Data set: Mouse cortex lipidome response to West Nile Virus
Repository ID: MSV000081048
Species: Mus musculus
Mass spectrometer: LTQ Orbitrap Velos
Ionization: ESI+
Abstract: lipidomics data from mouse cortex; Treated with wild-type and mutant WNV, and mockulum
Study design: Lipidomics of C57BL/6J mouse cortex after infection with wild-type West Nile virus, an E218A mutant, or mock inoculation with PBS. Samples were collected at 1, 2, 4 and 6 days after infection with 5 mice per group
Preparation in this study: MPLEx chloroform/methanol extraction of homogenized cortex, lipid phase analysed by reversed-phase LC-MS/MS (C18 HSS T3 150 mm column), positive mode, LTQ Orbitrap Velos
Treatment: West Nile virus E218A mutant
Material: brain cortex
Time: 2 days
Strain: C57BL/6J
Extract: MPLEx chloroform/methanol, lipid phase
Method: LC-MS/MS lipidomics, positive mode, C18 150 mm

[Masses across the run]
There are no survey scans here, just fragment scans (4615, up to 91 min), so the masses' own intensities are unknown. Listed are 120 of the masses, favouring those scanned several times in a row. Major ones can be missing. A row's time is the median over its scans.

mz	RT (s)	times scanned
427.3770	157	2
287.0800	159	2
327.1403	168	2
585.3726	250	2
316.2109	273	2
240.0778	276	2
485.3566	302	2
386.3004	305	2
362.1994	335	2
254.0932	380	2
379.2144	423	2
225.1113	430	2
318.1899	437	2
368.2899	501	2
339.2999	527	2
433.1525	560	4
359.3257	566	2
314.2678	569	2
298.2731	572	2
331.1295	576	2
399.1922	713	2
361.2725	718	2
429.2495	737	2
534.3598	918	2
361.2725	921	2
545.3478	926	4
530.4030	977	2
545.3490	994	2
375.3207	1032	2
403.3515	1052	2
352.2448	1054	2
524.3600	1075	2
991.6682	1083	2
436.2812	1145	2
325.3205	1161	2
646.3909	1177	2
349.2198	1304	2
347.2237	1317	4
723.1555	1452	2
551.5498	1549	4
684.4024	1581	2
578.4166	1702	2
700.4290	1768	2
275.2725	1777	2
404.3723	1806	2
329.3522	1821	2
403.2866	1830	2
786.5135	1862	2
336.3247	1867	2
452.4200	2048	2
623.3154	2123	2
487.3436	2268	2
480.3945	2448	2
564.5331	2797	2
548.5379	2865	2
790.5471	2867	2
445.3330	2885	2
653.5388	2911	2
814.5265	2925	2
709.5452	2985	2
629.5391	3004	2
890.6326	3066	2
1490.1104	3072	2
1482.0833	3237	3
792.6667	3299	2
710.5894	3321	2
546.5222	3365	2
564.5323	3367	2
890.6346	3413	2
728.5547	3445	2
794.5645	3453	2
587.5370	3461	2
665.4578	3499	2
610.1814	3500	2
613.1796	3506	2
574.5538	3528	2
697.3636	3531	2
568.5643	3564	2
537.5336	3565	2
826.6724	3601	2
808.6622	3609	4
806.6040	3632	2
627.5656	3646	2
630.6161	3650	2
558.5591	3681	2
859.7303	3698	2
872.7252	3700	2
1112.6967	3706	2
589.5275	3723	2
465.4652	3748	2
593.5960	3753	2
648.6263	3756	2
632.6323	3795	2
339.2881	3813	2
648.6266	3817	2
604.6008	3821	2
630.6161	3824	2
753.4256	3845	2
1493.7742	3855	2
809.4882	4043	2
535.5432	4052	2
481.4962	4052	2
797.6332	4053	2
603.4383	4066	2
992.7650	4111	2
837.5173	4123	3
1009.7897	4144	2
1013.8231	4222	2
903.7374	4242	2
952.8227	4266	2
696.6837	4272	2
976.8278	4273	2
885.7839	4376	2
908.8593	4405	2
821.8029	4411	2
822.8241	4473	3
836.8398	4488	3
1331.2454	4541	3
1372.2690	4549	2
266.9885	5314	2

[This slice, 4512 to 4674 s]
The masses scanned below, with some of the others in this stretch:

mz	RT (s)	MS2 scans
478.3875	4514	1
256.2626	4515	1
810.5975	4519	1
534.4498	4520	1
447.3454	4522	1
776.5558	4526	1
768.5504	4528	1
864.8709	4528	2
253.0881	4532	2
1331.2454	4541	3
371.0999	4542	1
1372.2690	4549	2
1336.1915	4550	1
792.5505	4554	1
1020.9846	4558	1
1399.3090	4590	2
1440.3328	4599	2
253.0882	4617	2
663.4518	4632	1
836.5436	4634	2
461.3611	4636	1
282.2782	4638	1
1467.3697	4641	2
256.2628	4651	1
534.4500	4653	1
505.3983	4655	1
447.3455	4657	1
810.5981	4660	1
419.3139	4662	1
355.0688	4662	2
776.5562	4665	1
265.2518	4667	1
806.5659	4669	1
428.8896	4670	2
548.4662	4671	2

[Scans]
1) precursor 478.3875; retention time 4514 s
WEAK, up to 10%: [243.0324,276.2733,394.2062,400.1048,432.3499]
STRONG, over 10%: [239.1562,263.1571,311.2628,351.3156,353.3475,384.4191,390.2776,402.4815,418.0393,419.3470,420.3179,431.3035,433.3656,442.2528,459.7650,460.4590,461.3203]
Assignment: Tentative composition C29H52NO4+.

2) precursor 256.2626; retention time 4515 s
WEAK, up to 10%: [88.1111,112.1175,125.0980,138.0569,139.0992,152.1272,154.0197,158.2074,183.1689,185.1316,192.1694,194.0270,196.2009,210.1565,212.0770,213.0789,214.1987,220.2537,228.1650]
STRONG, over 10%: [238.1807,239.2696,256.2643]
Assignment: Tentative composition C16H34NO+. A better scan would help confirm this.

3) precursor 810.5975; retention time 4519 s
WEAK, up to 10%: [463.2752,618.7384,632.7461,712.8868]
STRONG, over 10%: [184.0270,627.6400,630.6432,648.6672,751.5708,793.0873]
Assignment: Tentative composition C46H85NO8P+.

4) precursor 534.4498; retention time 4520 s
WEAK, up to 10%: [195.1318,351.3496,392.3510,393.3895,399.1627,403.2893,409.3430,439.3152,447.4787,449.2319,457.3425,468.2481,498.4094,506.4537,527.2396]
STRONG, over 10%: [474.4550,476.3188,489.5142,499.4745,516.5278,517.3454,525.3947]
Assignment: Tentative composition C33H60NO4+. Some main peaks are unassigned, so the spectrum may be mixed.

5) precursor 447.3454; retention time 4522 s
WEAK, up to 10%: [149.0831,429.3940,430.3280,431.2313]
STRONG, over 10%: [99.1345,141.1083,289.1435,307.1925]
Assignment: Tentative composition C28H47O4+. A better scan would help confirm this. Some main peaks are unassigned, so the spectrum may be mixed.

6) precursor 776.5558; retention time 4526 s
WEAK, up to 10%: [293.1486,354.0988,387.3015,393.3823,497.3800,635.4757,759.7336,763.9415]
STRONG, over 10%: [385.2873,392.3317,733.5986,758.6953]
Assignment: Tentative composition C45H79NO7P+. A better scan would help confirm this.
Fragment ions: 392.3317 C28H42N+

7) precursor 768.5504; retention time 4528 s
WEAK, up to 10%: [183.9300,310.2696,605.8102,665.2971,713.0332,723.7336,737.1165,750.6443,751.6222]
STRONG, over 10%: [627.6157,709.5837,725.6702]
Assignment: Tentative composition C43H79NO8P+.

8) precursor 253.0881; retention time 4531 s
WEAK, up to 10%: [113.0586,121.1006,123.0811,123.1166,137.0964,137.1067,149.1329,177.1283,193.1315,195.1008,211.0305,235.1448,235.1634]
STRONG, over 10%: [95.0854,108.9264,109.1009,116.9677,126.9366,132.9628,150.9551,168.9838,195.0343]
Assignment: Small ions: 149.1329 C11H17+, 137.0964 C9H13O+, 123.1166 C9H15+, 121.1006 C9H13+, 109.1009 C8H13+, 95.0854 C7H11+.

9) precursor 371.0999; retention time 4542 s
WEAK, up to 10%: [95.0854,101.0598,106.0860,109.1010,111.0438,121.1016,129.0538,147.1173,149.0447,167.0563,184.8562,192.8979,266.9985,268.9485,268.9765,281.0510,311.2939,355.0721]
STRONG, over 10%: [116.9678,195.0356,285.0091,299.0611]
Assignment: Likely siloxane background ion. A better scan would help confirm this.

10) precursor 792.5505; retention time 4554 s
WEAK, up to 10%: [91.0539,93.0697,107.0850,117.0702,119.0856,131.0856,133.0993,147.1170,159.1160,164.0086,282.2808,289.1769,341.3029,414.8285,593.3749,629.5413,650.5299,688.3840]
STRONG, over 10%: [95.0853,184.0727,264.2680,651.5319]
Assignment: Composition C45H79NO8P+; not identified further.
Fragment ions: 91.0539 C7H7+; 93.0697 C7H9+; 95.0853 C7H11+; 107.0850 C8H11+; 117.0702 C9H9+; 119.0856 C9H11+; 131.0856 C10H11+; 147.1170 C11H15+; 159.1160 C12H15+; 184.0727 C5H15NO4P+; 264.2680 C18H34N+

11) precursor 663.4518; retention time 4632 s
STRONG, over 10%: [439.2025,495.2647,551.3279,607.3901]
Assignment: Likely Tris(2,4-di-tert-butylphenyl)phosphate, CC(C)(C)c1ccc(OP(=O)(Oc2ccc(C(C)(C)C)cc2C(C)(C)C)Oc2ccc(C(C)(C)C)cc2C(C)(C)C)c(C(C)(C)C)c1 (C42H63O4P, [M+H]+). Class: Organic phosphoric acids and derivatives.
Fragment ions: 439.2025 C26H32O4P+; 495.2647 C30H40O4P+; 551.3279 C34H48O4P+; 607.3901 C38H56O4P+ (C4H8 lost)
Possible structures for C42H63O4P [M+H]+ (probability): Tris(2,4-di-tert-butylphenyl)phosphate, CC(C)(C)c1ccc(OP(=O)(Oc2ccc(C(C)(C)C)cc2C(C)(C)C)Oc2ccc(C(C)(C)C)cc2C(C)(C)C)c(C(C)(C)C)c1 (0.80); tris(3,5-ditert-butylphenyl) phosphate, CC(C)(C)c1cc(OP(=O)(Oc2cc(C(C)(C)C)cc(C(C)(C)C)c2)Oc2cc(C(C)(C)C)cc(C(C)(C)C)c2)cc(C(C)(C)C)c1 (0.04); not listed (0.16)

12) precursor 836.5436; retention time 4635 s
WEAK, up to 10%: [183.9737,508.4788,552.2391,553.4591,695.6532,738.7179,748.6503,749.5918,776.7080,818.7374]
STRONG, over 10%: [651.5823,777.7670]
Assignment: Tentative composition C46H79NO10P+. A better scan would help confirm this.

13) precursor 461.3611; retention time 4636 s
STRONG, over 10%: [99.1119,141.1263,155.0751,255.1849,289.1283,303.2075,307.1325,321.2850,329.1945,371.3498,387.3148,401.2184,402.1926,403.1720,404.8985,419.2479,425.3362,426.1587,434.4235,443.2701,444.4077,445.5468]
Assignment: Composition C29H49O4+; not identified further. A better scan would help confirm this. Some main peaks are unassigned, so the spectrum may be mixed.

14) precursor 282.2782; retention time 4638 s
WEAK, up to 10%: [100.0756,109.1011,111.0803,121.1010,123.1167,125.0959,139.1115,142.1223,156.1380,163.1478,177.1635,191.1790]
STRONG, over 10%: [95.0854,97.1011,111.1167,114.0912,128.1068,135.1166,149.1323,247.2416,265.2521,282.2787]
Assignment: A weak lead: FA 18:1 amide, C18H35NO, [M+H]+.
Fragment ions: 95.0854 C7H11+; 97.1011 C7H13+; 100.0756 C5H10NO+; 109.1011 C8H13+; 111.0803 C7H11O+; 111.1167 C8H15+; 114.0912 C6H12NO+; 121.1010 C9H13+; 123.1167 C9H15+; 125.0959 C8H13O+; 128.1068 C7H14NO+; 135.1166 C10H15+; 139.1115 C9H15O+; 142.1223 C8H16NO+; 149.1323 C11H17+; 156.1380 C9H18NO+; 247.2416 C18H31+ (H2O + NH3 lost); 265.2521 C18H33O+ (NH3 lost); 282.2787 C18H36NO+ precursor

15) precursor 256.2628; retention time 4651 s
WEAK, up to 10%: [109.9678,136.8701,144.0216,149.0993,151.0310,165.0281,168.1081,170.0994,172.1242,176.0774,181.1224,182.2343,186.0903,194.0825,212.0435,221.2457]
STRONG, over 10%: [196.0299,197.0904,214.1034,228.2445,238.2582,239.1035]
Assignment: Tentative composition C16H34NO+. A better scan would help confirm this.

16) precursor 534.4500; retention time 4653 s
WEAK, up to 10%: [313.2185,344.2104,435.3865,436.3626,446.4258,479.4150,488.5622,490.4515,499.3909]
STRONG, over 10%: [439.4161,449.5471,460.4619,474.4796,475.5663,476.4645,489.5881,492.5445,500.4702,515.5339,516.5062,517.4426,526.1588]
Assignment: Tentative composition C33H60NO4+.

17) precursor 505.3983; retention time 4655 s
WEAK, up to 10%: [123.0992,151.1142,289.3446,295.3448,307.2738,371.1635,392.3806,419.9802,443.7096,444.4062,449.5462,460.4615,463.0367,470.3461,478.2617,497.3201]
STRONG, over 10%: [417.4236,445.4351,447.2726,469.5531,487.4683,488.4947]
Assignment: Tentative composition C30H53N2O4+. A better scan would help confirm this. Some main peaks are unassigned, so the spectrum may be mixed.

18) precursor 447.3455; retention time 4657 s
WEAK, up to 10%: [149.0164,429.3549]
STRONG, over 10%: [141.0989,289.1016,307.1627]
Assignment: Tentative composition C28H47O4+. A better scan would help confirm this. Some main peaks are unassigned, so the spectrum may be mixed.

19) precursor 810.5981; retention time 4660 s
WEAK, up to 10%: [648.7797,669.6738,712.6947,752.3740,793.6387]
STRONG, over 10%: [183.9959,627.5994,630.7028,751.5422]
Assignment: Tentative composition C46H85NO8P+. A better scan would help confirm this. Some main peaks are unassigned, so the spectrum may be mixed.

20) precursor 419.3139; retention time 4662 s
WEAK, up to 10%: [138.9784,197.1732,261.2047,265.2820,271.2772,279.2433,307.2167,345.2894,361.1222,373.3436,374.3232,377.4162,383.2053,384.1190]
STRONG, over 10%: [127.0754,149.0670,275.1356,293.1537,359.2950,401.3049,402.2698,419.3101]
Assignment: Mass differences fit H2O to 401.3049, C2H4O2 to 359.2950. Small ions: 127.0754 C7H11O2+.

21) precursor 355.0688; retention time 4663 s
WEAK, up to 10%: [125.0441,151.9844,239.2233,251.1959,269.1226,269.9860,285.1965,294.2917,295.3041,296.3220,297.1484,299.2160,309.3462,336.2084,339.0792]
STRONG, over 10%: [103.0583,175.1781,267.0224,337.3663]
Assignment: Likely siloxane background ion. A better scan would help confirm this.

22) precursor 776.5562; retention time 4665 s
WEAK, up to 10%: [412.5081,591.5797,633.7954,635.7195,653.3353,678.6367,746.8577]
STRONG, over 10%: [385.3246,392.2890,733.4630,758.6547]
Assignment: Tentative composition C45H79NO7P+. A better scan would help confirm this.

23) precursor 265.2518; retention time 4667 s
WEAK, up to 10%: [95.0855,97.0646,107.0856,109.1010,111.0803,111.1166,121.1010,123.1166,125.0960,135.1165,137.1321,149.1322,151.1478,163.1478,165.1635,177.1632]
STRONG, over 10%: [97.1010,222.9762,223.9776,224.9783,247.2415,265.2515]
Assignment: Composition C18H33O+; not identified further. Class: Fatty Acyls.
Fragment ions: 95.0855 C7H11+; 97.0646 C6H9O+; 97.1010 C7H13+; 107.0856 C8H11+; 109.1010 C8H13+; 111.0803 C7H11O+; 111.1166 C8H15+; 121.1010 C9H13+; 123.1166 C9H15+; 125.0960 C8H13O+; 135.1165 C10H15+; 137.1321 C10H17+; 149.1322 C11H17+; 151.1478 C11H19+; 163.1478 C12H19+; 165.1635 C12H21+; 177.1632 C13H21+ (C5H12O lost); 247.2415 C18H31+ (H2O lost); 265.2515 C18H33O+ precursor

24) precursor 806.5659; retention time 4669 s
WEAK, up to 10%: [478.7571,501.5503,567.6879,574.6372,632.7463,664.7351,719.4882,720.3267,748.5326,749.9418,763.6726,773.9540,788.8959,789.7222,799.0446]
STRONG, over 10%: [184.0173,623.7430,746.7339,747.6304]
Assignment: Tentative composition C46H81NO8P+. A better scan would help confirm this.

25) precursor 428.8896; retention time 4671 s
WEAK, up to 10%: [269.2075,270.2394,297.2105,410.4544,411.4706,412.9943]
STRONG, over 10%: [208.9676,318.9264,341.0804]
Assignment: Composition C9H16Cl6O4P+; not identified further. A better scan would help confirm this. Some main peaks are unassigned, so the spectrum may be mixed.

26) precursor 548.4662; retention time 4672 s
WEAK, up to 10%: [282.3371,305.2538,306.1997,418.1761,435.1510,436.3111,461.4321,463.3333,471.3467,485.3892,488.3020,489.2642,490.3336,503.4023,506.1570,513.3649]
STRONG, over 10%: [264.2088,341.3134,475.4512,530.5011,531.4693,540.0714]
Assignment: Composition C34H62NO4+; not identified further. A better scan would help confirm this.

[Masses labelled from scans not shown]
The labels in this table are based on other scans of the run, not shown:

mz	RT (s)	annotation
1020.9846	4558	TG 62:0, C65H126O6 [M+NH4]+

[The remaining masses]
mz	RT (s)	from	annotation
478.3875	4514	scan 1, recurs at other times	tentatively C29H52NO4+ (perhaps background, or a peak's tail)
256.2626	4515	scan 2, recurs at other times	tentatively C16H34NO+ (perhaps background, or a peak's tail)
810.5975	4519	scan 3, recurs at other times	tentatively C46H85NO8P+ (perhaps background, or a peak's tail)
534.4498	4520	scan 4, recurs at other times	tentatively C33H60NO4+ (the spectrum may be mixed) (perhaps background, or a peak's tail)
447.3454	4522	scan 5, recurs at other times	tentatively C28H47O4+ (the spectrum may be mixed) (perhaps background, or a peak's tail)
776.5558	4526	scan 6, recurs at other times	tentatively C45H79NO7P+ (perhaps background, or a peak's tail)
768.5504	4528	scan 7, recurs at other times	tentatively C43H79NO8P+ (perhaps background, or a peak's tail)
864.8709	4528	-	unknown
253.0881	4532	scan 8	unknown
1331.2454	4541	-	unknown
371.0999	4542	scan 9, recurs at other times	probably a siloxane background ion (perhaps background, or a peak's tail)
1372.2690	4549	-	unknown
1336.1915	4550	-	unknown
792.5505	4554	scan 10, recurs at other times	C45H79NO8P+ (perhaps background, or a peak's tail)
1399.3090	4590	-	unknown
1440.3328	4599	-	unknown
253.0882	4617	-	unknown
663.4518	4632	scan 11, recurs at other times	likely Tris(2,4-di-tert-butylphenyl)phosphate, C42H63O4P [M+H]+, usually a lab contaminant (perhaps background, or a peak's tail)
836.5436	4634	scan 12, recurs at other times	tentatively C46H79NO10P+ (perhaps background, or a peak's tail)
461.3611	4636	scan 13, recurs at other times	probably C29H49O4+ (the spectrum may be mixed) (perhaps background, or a peak's tail)
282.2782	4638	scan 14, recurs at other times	tentatively FA 18:1 amide, C18H35NO [M+H]+, usually a lab contaminant (perhaps background, or a peak's tail)
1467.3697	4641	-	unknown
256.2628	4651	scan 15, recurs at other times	tentatively C16H34NO+ (perhaps background, or a peak's tail)
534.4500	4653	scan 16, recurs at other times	tentatively C33H60NO4+ (perhaps background, or a peak's tail)
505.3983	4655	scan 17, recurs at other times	tentatively C30H53N2O4+ (the spectrum may be mixed) (perhaps background, or a peak's tail)
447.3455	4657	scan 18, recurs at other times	tentatively C28H47O4+ (the spectrum may be mixed) (perhaps background, or a peak's tail)
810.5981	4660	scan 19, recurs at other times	tentatively C46H85NO8P+ (the spectrum may be mixed) (perhaps background, or a peak's tail)
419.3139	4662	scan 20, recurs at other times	unknown (perhaps background, or a peak's tail)
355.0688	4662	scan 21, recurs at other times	probably a siloxane background ion (perhaps background, or a peak's tail)
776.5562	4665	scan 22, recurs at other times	tentatively C45H79NO7P+ (perhaps background, or a peak's tail)
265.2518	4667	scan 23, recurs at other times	C18H33O+ (perhaps background, or a peak's tail)
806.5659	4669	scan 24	tentatively C46H81NO8P+
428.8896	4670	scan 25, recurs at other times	probably C9H16Cl6O4P+ (the spectrum may be mixed) (perhaps background, or a peak's tail)
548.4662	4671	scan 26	probably C34H62NO4+